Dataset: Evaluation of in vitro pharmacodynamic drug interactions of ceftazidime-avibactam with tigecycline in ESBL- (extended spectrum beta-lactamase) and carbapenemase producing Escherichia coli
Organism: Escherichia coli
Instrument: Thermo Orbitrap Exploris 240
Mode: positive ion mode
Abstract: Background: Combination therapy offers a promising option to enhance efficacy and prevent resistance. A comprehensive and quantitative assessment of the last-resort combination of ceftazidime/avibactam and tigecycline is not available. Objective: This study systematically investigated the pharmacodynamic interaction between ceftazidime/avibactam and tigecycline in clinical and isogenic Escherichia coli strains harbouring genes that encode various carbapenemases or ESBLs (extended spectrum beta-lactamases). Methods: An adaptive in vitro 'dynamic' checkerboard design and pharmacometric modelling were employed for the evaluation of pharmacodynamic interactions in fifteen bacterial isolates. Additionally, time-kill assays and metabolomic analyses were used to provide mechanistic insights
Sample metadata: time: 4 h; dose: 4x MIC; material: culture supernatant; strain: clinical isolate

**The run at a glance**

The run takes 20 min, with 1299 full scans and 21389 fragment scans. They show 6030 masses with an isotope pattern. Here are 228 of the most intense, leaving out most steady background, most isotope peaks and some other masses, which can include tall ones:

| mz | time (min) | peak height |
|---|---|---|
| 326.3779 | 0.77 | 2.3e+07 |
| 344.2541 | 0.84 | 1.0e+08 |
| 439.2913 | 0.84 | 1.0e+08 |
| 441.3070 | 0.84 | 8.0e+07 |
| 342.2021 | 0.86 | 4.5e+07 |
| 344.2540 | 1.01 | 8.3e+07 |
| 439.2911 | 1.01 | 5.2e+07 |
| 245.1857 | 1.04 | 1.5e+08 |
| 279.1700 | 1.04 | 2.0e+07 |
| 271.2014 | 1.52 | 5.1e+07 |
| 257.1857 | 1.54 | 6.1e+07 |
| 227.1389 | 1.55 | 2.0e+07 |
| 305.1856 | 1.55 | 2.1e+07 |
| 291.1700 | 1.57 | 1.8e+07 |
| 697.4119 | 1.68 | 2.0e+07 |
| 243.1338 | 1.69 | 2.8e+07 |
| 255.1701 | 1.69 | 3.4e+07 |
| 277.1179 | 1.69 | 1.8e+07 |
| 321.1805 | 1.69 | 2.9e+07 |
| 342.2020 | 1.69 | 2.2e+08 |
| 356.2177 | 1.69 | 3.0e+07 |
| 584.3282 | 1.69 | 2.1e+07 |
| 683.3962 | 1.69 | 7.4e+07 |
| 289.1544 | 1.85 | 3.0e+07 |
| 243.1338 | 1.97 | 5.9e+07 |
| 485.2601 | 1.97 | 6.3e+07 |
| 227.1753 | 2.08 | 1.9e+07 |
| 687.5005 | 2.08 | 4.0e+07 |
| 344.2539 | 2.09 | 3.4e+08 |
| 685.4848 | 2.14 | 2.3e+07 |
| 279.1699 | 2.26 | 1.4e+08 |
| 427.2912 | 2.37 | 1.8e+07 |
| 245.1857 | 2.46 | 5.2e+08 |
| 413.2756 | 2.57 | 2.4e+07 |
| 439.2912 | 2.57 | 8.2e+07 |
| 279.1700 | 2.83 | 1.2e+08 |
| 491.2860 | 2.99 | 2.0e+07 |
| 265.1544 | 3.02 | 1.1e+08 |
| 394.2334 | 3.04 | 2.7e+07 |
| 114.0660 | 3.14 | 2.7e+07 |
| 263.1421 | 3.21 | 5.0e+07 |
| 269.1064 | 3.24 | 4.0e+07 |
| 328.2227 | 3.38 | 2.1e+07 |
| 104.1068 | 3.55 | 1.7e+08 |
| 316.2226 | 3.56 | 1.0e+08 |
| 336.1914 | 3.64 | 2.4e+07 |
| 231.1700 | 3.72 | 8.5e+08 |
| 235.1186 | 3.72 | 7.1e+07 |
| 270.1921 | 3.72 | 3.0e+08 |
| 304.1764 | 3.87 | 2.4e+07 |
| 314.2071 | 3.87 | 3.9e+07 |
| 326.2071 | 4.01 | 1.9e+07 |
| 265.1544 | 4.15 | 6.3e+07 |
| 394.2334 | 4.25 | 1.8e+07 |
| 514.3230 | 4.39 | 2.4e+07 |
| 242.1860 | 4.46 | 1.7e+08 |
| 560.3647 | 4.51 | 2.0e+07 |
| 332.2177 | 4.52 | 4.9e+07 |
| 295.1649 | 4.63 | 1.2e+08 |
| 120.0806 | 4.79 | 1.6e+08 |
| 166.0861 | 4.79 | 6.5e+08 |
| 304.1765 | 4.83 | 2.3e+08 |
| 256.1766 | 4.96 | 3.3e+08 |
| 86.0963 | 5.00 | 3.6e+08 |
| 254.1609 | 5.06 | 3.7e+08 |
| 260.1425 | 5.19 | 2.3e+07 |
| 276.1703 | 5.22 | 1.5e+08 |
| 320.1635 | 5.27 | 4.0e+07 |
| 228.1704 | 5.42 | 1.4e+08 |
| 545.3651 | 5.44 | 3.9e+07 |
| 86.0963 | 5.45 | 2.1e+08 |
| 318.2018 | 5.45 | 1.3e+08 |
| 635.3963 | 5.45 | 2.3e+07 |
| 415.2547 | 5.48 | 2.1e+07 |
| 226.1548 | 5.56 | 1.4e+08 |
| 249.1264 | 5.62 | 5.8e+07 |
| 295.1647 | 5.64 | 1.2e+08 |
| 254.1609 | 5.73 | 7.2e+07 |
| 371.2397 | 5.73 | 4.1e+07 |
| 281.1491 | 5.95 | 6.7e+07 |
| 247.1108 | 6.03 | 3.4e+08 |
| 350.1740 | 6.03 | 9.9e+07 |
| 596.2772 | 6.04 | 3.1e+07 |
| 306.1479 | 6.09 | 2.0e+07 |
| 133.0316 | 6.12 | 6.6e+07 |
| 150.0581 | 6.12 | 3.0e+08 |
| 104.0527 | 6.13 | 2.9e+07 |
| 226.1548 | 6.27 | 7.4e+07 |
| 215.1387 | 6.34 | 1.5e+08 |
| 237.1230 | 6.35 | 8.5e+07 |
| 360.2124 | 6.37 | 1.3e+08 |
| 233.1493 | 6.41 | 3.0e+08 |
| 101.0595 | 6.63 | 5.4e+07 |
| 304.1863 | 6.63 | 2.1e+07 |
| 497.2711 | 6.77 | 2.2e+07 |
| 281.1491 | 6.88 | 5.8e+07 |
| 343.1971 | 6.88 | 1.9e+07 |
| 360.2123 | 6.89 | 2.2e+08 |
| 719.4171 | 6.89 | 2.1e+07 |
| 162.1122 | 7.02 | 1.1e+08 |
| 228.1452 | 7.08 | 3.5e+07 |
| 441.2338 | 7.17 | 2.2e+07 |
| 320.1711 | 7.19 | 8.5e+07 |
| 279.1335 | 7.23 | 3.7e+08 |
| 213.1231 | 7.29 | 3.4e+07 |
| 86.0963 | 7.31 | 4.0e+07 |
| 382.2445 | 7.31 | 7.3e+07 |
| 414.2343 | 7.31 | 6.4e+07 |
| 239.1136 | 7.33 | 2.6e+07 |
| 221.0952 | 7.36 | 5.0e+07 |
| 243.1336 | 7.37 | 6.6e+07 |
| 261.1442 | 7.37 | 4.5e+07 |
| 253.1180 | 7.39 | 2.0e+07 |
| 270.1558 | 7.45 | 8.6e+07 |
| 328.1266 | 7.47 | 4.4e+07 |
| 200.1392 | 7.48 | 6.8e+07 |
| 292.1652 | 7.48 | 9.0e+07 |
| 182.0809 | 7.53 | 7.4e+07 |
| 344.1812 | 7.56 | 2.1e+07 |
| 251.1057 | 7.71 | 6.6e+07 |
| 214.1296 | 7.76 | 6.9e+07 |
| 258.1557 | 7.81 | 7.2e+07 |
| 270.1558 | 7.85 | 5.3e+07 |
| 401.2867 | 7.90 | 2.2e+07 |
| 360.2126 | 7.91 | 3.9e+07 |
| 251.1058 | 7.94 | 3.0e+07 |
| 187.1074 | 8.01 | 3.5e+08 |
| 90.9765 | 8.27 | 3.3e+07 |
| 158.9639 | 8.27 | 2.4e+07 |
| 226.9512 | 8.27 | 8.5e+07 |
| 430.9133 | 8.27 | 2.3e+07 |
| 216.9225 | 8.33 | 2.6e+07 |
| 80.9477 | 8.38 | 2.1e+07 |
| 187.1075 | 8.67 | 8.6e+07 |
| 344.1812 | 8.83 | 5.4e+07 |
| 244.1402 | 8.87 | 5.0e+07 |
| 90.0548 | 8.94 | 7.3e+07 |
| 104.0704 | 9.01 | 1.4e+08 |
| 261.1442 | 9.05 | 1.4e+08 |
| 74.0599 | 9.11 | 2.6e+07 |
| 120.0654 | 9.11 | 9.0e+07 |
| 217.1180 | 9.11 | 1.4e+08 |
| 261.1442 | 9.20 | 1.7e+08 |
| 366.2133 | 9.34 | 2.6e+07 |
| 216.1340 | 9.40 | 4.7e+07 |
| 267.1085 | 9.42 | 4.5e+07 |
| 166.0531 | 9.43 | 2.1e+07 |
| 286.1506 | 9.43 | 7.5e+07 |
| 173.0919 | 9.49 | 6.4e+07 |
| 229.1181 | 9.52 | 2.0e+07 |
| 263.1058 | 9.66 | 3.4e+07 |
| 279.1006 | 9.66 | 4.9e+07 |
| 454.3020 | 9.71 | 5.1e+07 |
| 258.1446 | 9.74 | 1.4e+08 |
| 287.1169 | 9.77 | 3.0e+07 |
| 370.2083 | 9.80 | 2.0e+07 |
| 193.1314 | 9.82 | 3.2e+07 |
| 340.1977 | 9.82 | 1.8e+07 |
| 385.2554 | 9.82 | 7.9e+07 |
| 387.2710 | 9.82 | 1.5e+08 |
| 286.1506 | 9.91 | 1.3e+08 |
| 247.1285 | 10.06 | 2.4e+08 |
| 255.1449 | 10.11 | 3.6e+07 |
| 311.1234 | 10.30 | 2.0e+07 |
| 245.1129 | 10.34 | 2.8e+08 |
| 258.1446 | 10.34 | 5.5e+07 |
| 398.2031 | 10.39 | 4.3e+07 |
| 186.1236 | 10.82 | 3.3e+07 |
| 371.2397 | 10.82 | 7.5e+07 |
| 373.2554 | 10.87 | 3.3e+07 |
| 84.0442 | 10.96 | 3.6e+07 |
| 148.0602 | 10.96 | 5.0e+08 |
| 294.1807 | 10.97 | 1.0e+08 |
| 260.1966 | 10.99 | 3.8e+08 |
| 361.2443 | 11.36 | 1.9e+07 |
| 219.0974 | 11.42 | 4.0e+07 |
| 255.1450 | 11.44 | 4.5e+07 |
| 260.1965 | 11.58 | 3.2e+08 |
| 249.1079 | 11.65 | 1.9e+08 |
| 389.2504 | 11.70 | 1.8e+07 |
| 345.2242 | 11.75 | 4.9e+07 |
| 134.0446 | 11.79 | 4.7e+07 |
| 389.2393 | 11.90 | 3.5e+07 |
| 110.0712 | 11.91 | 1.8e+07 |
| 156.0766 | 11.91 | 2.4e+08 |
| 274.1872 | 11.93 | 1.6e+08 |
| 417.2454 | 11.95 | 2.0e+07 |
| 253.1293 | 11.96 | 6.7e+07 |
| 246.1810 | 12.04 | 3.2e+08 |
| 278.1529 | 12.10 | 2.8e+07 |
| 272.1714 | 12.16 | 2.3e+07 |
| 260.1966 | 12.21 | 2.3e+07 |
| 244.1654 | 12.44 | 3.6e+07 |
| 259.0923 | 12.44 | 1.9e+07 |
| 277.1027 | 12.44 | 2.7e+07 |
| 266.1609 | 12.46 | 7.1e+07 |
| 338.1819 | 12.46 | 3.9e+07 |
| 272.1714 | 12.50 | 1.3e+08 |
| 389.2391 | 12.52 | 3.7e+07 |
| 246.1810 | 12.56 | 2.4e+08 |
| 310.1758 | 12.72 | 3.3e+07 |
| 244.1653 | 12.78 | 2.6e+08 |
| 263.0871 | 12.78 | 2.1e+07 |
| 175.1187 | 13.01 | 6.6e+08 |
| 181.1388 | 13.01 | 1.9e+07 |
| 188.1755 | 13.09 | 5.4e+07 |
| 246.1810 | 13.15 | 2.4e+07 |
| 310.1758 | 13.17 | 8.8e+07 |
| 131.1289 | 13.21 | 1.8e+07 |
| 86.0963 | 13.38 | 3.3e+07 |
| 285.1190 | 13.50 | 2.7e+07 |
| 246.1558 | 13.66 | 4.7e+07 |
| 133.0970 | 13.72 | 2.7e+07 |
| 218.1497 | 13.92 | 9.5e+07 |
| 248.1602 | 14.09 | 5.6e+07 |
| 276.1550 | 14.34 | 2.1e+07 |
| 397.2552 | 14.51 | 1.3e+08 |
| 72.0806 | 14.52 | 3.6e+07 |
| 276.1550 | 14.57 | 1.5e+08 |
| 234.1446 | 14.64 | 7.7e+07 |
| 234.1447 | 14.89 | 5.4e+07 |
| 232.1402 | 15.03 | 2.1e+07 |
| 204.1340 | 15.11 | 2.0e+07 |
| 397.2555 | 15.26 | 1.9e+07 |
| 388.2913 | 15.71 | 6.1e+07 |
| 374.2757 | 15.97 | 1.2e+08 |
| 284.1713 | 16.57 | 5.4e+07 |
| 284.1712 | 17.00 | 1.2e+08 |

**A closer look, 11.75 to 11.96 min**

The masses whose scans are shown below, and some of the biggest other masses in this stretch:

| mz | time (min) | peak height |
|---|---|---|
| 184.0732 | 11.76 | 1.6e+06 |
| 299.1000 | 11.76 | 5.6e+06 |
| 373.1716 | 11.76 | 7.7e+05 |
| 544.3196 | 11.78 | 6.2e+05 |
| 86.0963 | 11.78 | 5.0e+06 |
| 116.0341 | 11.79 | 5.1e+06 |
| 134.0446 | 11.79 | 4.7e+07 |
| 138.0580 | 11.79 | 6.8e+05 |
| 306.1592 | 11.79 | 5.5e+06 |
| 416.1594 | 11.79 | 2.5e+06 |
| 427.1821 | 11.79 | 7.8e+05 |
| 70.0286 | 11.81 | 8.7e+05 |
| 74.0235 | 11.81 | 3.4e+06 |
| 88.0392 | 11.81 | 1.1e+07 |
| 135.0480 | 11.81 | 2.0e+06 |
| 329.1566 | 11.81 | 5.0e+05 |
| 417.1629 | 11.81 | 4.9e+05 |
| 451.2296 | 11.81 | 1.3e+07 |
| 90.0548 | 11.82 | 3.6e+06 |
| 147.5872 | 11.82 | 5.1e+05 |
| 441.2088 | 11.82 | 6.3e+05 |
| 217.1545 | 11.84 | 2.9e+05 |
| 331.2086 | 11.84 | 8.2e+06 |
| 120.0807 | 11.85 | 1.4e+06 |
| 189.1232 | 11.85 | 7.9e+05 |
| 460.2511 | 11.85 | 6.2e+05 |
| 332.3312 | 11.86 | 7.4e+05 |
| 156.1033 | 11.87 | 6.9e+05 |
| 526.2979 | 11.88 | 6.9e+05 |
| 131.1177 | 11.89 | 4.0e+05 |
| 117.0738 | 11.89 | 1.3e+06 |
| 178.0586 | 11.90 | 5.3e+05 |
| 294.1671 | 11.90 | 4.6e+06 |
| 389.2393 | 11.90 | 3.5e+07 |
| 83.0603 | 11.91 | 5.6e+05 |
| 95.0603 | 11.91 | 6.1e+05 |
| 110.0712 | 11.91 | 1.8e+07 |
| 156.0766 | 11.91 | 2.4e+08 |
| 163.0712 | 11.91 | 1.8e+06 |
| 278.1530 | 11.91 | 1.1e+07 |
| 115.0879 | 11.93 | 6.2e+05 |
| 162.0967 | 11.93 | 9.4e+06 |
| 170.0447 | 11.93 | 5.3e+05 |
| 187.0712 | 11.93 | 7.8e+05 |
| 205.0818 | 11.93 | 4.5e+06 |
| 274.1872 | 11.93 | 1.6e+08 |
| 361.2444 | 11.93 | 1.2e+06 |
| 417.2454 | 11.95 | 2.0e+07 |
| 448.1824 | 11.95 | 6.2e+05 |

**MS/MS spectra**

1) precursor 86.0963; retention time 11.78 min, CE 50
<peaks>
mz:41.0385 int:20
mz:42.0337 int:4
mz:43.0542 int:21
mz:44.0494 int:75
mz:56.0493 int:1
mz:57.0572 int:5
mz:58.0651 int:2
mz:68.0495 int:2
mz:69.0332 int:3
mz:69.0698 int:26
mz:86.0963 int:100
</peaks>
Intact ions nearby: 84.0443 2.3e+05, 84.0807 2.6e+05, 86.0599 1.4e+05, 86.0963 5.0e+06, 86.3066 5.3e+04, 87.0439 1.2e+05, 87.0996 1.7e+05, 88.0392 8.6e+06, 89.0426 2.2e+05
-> The ion is C5H12N+. Confidence 1.00.
Peaks: m/z 86.0963 C5H12N+ (precursor); m/z 69.0698 C5H9+; m/z 44.0494 C2H6N+; m/z 43.0542 C3H7+; m/z 42.0337 C2H4N+; m/z 41.0385 C3H5+

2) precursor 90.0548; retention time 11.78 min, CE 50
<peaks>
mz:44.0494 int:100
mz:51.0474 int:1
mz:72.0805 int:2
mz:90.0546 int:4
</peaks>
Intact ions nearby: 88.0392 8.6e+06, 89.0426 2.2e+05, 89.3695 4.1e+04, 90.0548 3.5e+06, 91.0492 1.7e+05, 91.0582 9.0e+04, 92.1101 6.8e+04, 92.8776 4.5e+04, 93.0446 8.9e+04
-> The ion is C3H8NO2+. Confidence 1.00.
Peaks: m/z 90.0546 C3H8NO2+ (precursor); m/z 44.0494 C2H6N+

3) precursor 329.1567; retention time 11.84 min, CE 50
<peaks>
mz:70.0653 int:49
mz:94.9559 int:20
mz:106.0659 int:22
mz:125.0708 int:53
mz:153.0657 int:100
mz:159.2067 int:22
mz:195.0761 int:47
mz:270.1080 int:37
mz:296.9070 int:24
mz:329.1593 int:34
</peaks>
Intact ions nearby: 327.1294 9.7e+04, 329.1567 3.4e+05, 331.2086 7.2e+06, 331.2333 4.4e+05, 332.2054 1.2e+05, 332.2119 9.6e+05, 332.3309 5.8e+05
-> Ion C12H21N6O5+, likely [M+H]+ of C12H20N6O5; structure open. Confidence 0.77.
Peaks: m/z 329.1593 C12H21N6O5+ (precursor); m/z 270.1080 C11H16N3O5+; m/z 195.0761 C9H11N2O3+; m/z 153.0657 C7H9N2O2+; m/z 125.0708 C6H9N2O+; m/z 106.0659 C7H8N+; m/z 70.0653 C4H8N+
Ranked candidates for C12H20N6O5 [M+H]+: NC(N)=NCCCC1NC(=O)C(CC(=O)NCC(=O)O)NC1=O (in silico) (14%); none of these (86%)

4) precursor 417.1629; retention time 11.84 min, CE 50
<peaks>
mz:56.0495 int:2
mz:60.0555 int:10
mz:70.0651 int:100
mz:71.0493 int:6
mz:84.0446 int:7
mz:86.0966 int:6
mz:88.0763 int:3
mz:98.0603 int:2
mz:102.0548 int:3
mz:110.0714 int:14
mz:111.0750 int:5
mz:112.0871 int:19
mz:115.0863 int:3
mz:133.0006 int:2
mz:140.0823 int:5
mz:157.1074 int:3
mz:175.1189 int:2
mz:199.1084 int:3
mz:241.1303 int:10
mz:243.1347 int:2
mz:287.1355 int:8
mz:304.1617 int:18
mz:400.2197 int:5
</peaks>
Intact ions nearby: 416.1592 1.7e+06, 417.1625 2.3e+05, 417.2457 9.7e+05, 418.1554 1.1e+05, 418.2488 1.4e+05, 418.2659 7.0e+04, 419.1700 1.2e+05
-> [M+H]+ of C16H25N5O6S; a weak lead is CSCCC(N)C(=O)NC(Cc1cnc[nH]1)C(=O)NC(CCC(=O)O)C(=O)O or something close to it. What was isolated is the M+1 isotope of that ion. Confidence 0.58. The spectrum may be mixed.

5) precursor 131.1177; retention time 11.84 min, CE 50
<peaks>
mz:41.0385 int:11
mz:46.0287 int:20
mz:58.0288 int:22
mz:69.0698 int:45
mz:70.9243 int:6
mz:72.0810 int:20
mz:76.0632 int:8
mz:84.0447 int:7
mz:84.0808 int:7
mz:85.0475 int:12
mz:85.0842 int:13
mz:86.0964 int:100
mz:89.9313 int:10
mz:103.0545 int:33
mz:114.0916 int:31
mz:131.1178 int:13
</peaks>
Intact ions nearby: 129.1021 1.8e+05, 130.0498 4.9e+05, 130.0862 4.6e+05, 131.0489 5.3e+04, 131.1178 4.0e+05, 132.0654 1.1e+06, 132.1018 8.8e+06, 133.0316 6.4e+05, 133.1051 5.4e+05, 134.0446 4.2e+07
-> Ion C6H15N2O+, likely [M+H]+ of C6H14N2O; structure open. Confidence 0.97. Class: Carboxylic acids and derivatives.
Peaks: m/z 131.1178 C6H15N2O+ (precursor); m/z 114.0916 C6H12NO+; m/z 86.0964 C5H12N+; m/z 84.0808 C5H10N+; m/z 72.0810 C4H10N+; m/z 69.0698 C5H9+; m/z 58.0288 C2H4NO+; m/z 46.0287 CH4NO+; m/z 41.0385 C3H5+
Ranked candidates for C6H14N2O [M+H]+: N-(5-aminopentyl)formamide, NCCCCCNC=O (45%); none of these (55%)

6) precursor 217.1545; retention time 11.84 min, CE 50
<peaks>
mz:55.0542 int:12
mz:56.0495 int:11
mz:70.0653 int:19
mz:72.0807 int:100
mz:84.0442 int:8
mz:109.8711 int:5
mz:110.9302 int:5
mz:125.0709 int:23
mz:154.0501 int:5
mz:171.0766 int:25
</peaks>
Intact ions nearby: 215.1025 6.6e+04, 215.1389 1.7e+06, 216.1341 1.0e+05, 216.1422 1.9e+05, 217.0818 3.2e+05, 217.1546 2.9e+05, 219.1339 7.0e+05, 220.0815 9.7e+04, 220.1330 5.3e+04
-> Ion C10H21N2O3+, likely [M+H]+ of C10H20N2O3; structure open. Confidence 0.94. Class: Carboxylic acids and derivatives.
Peaks: m/z 84.0442 C4H6NO+; m/z 72.0807 C4H10N+; m/z 70.0653 C4H8N+; m/z 56.0495 C3H6N+; m/z 55.0542 C4H7+

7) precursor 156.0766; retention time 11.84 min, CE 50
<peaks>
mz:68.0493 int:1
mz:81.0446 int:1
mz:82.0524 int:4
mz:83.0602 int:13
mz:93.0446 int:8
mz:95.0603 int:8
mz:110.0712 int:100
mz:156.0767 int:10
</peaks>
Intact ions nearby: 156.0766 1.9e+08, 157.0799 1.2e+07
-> [M+H]+ of histidine (C6H9N3O2); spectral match. NC(Cc1cnc[nH]1)C(=O)O.
Peaks: m/z 156.0767 C6H10N3O2+ (precursor); m/z 110.0712 C5H8N3+ histidine immonium; m/z 95.0603 C5H7N2+; m/z 93.0446 C5H5N2+; m/z 83.0602 C4H7N2+ (*Cc1cnc[nH]1); m/z 81.0446 C4H5N2+ (*Cc1cnc[nH]1); m/z 68.0493 C4H6N+

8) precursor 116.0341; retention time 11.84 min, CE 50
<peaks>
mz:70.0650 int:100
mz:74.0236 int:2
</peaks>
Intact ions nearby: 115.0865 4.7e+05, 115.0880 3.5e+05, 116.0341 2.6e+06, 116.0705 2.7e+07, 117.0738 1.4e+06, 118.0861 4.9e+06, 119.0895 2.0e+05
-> The ion is C4H6NO3+. Another ion of the same compound would help confirm this. Much of the strong signal is not assigned to this ion. The spectrum may be mixed.

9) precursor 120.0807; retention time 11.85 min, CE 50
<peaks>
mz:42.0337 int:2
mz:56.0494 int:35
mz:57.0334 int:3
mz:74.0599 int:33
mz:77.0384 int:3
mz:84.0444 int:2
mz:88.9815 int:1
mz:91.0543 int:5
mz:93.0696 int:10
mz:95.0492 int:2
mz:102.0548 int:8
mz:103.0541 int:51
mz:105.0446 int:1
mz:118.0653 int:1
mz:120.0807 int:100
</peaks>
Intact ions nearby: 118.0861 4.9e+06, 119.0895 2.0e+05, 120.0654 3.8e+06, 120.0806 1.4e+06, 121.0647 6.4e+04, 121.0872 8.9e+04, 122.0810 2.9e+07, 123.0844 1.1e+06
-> The ion is C8H10N+. May be an in-source fragment. Confidence 1.00.
Peaks: m/z 120.0807 C8H10N+ (precursor); m/z 103.0541 C8H7+; m/z 93.0696 C7H9+; m/z 91.0543 C7H7+; m/z 77.0384 C6H5+; m/z 56.0494 C3H6N+

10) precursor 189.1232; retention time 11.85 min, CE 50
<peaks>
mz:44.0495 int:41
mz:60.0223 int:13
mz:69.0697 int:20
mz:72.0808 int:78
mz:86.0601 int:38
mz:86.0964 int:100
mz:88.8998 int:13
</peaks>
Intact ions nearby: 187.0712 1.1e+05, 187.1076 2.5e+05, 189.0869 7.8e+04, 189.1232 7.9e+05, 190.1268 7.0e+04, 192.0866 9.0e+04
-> The ion is C8H17N2O3+. May be an in-source fragment. Confidence 1.00.
Peaks: m/z 86.0964 C5H12N+; m/z 86.0601 C4H8NO+; m/z 72.0808 C4H10N+; m/z 69.0697 C5H9+; m/z 44.0495 C2H6N+

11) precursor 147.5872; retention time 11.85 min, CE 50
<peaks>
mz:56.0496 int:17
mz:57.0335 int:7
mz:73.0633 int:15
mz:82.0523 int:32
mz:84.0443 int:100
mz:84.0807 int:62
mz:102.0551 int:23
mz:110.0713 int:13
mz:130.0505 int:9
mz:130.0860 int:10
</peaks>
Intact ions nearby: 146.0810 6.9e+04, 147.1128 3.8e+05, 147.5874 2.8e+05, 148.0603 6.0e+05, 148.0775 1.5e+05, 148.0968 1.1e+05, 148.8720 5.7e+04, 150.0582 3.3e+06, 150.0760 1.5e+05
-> No confident match or formula. The spectrum may be mixed.

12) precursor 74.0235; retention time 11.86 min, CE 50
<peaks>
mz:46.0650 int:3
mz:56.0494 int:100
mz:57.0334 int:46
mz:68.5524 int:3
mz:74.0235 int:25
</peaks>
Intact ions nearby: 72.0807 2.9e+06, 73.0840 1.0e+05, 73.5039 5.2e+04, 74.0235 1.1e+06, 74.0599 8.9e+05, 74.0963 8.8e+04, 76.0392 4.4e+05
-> The ion is C2H4NO2+. May be an in-source fragment.

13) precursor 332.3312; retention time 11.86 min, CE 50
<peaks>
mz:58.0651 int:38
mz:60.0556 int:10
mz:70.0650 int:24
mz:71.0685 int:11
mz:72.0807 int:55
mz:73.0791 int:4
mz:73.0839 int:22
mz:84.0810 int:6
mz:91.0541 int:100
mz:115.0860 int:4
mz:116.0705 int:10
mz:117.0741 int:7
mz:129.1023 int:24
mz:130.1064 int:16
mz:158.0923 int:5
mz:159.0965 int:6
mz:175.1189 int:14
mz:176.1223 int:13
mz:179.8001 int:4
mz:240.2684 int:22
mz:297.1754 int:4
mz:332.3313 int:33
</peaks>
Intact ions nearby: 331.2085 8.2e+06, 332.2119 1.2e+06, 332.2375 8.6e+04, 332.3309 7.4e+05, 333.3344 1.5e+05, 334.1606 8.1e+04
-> [M]+ of C23H42N; probably Benzyl-dimethyl-tetradecylammonium, CCCCCCCCCCCCCC[N+](C)(C)Cc1ccccc1 or a near isomer. Confidence 0.75. The spectrum may be mixed.
Peaks: m/z 332.3313 C23H42N+ (precursor); m/z 240.2684 C16H34N+; m/z 91.0541 C7H7+; m/z 84.0810 C5H10N+; m/z 72.0807 C4H10N+; m/z 70.0650 C4H8N+; m/z 58.0651 C3H8N+

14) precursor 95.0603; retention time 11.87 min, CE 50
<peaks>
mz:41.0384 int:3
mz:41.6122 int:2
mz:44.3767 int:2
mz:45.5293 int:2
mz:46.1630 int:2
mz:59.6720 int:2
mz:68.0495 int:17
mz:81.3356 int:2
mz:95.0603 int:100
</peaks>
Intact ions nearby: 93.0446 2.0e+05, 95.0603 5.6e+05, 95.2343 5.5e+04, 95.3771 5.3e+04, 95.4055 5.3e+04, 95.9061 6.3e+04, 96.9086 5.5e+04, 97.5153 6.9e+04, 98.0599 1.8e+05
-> Ion C5H7N2+, likely [M+H]+ of C5H6N2; structure open. A better scan would help confirm this. Confidence 0.79.
Peaks: m/z 95.0603 C5H7N2+ (precursor); m/z 68.0495 C4H6N+; m/z 41.0384 C3H5+
Ranked candidates for C5H6N2 [M+H]+: 1-Vinylimidazole, C=Cn1ccnc1 (13%); 3-Pyridinamine, Nc1cccnc1 (4%); none of these (83%)

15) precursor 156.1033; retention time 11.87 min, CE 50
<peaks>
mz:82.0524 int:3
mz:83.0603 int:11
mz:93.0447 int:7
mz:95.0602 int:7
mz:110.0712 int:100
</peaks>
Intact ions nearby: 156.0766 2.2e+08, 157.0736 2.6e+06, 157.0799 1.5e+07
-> Unassigned. The spectrum may be mixed.

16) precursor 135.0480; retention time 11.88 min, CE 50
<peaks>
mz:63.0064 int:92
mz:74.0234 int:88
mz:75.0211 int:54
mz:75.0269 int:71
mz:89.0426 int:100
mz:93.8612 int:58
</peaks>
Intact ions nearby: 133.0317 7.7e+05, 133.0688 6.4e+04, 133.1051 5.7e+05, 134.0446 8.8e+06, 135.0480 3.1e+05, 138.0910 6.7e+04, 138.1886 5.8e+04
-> The ion is C4H8NO4+. What was isolated is the M+1 isotope of that ion.

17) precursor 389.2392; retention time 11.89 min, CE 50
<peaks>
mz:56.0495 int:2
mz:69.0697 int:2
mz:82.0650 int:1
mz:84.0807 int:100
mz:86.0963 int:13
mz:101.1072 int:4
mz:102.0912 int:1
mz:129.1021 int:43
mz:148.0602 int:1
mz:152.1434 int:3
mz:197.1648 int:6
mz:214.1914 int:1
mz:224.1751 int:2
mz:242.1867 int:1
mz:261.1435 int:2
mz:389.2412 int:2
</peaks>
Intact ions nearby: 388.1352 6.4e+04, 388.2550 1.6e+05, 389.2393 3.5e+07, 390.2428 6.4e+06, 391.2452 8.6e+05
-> [M+H]+ of C17H32N4O6; a weak lead is Lys-Ile-Glu, CCC(C)C(NC(=O)C(N)CCCCN)C(=O)NC(CCC(=O)O)C(=O)O or something close to it. Confidence 0.51.
Peaks: m/z 389.2412 C17H33N4O6+ (precursor); m/z 197.1648 C11H21N2O+; m/z 129.1021 C6H13N2O+; m/z 86.0963 C5H12N+; m/z 84.0807 C5H10N+
Ranked candidates for C17H32N4O6 [M+H]+: Lys-Ile-Glu, CCC(C)C(NC(=O)C(N)CCCCN)C(=O)NC(CCC(=O)O)C(=O)O (30%); Lys-Leu-Glu, CC(C)CC(NC(=O)C(N)CCCCN)C(=O)NC(CCC(=O)O)C(=O)O (11%); none of these (59%)

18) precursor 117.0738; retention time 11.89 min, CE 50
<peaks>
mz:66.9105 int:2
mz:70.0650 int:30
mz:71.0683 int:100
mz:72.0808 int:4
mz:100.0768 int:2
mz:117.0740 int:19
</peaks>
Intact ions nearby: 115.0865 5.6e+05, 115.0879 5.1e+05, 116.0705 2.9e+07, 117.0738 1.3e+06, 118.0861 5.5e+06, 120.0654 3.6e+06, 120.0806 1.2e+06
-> The ion is C5H10NO2+. What was isolated is the M+1 isotope of that ion.

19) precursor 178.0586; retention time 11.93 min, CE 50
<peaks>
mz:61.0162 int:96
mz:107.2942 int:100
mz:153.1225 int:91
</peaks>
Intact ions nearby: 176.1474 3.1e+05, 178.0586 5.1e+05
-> Elutes with scan 7, and together they fit one molecule, C6H9N3O2, as [M+H]+ there and [M+Na]+ here. The ion is then C6H9N3NaO2+.

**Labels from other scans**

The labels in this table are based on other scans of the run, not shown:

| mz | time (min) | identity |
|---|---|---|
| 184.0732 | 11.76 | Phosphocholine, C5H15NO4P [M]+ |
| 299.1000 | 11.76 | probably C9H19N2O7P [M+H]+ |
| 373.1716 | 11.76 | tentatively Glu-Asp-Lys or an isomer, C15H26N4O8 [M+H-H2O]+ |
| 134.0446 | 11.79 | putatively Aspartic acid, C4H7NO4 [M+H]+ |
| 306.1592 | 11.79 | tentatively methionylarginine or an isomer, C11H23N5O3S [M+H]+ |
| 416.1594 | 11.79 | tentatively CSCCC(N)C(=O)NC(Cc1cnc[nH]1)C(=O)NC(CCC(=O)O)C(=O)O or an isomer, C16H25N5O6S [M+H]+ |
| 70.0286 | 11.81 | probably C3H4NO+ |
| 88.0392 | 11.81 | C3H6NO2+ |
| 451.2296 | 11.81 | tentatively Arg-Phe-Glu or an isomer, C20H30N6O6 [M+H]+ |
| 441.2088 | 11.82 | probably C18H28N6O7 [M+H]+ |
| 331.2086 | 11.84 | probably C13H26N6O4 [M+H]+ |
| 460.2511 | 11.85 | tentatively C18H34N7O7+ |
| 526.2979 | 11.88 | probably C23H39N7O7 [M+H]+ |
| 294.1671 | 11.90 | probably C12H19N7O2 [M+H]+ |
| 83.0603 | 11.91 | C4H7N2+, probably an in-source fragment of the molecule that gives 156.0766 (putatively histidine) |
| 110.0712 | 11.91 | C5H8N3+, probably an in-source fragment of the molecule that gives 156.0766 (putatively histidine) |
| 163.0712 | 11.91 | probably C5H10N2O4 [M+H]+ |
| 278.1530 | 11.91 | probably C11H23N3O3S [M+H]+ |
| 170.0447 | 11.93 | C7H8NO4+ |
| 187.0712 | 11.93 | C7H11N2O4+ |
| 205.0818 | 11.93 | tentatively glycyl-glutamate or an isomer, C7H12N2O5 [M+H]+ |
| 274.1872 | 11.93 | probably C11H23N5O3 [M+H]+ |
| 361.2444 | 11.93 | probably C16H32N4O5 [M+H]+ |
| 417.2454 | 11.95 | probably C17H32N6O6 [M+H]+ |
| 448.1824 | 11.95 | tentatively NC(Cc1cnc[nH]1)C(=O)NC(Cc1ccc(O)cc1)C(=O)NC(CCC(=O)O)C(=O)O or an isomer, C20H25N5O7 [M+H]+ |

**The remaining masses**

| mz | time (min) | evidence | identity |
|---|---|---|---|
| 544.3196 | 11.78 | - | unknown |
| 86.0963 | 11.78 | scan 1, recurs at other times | C5H12N+ (perhaps background, or a peak's tail) |
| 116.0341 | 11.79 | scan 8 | probably C4H6NO3+ (the spectrum may be mixed) |
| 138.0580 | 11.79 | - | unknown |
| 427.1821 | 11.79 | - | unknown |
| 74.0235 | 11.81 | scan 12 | probably C2H4NO2+ |
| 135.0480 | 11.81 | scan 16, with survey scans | probably an isotope peak of 134.0446 |
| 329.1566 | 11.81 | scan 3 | probably C12H20N6O5 [M+H]+ |
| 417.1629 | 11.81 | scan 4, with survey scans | probably an isotope peak of 416.1594 |
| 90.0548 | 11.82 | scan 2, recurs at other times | C3H8NO2+ (perhaps background, or a peak's tail) |
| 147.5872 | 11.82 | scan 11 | unknown |
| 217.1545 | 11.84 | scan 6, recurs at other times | probably C10H20N2O3 [M+H]+ (perhaps background, or a peak's tail) |
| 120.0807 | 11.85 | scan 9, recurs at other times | C8H10N+ (perhaps background, or a peak's tail) |
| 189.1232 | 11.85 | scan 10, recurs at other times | C8H17N2O3+ (perhaps background, or a peak's tail) |
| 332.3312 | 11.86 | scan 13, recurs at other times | likely Benzyl-dimethyl-tetradecylammonium or an isomer, C23H42N [M]+ (the spectrum may be mixed), usually a lab contaminant (perhaps background, or a peak's tail) |
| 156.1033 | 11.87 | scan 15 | unknown |
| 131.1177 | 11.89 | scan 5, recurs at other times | probably C6H14N2O [M+H]+ (perhaps background, or a peak's tail) |
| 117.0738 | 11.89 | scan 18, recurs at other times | perhaps an isotope peak of C5H10NO2+ (perhaps background, or a peak's tail) |
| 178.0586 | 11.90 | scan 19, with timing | probably [M+Na]+ of the molecule that gives 156.0766 (putatively histidine) |
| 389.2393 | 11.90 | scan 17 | tentatively Lys-Ile-Glu or an isomer, C17H32N4O6 [M+H]+ |
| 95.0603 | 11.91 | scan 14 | probably C5H6N2 [M+H]+ |
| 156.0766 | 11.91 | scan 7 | putatively histidine, C6H9N3O2 [M+H]+ |
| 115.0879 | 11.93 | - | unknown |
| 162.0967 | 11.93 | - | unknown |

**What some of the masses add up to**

- At 11.91 min, 4 masses probably come from one molecule, putatively histidine (C6H9N3O2): 156.0766 [M+H]+, 178.0586 [M+Na]+, 83.0603 fragment and 110.0712 fragment.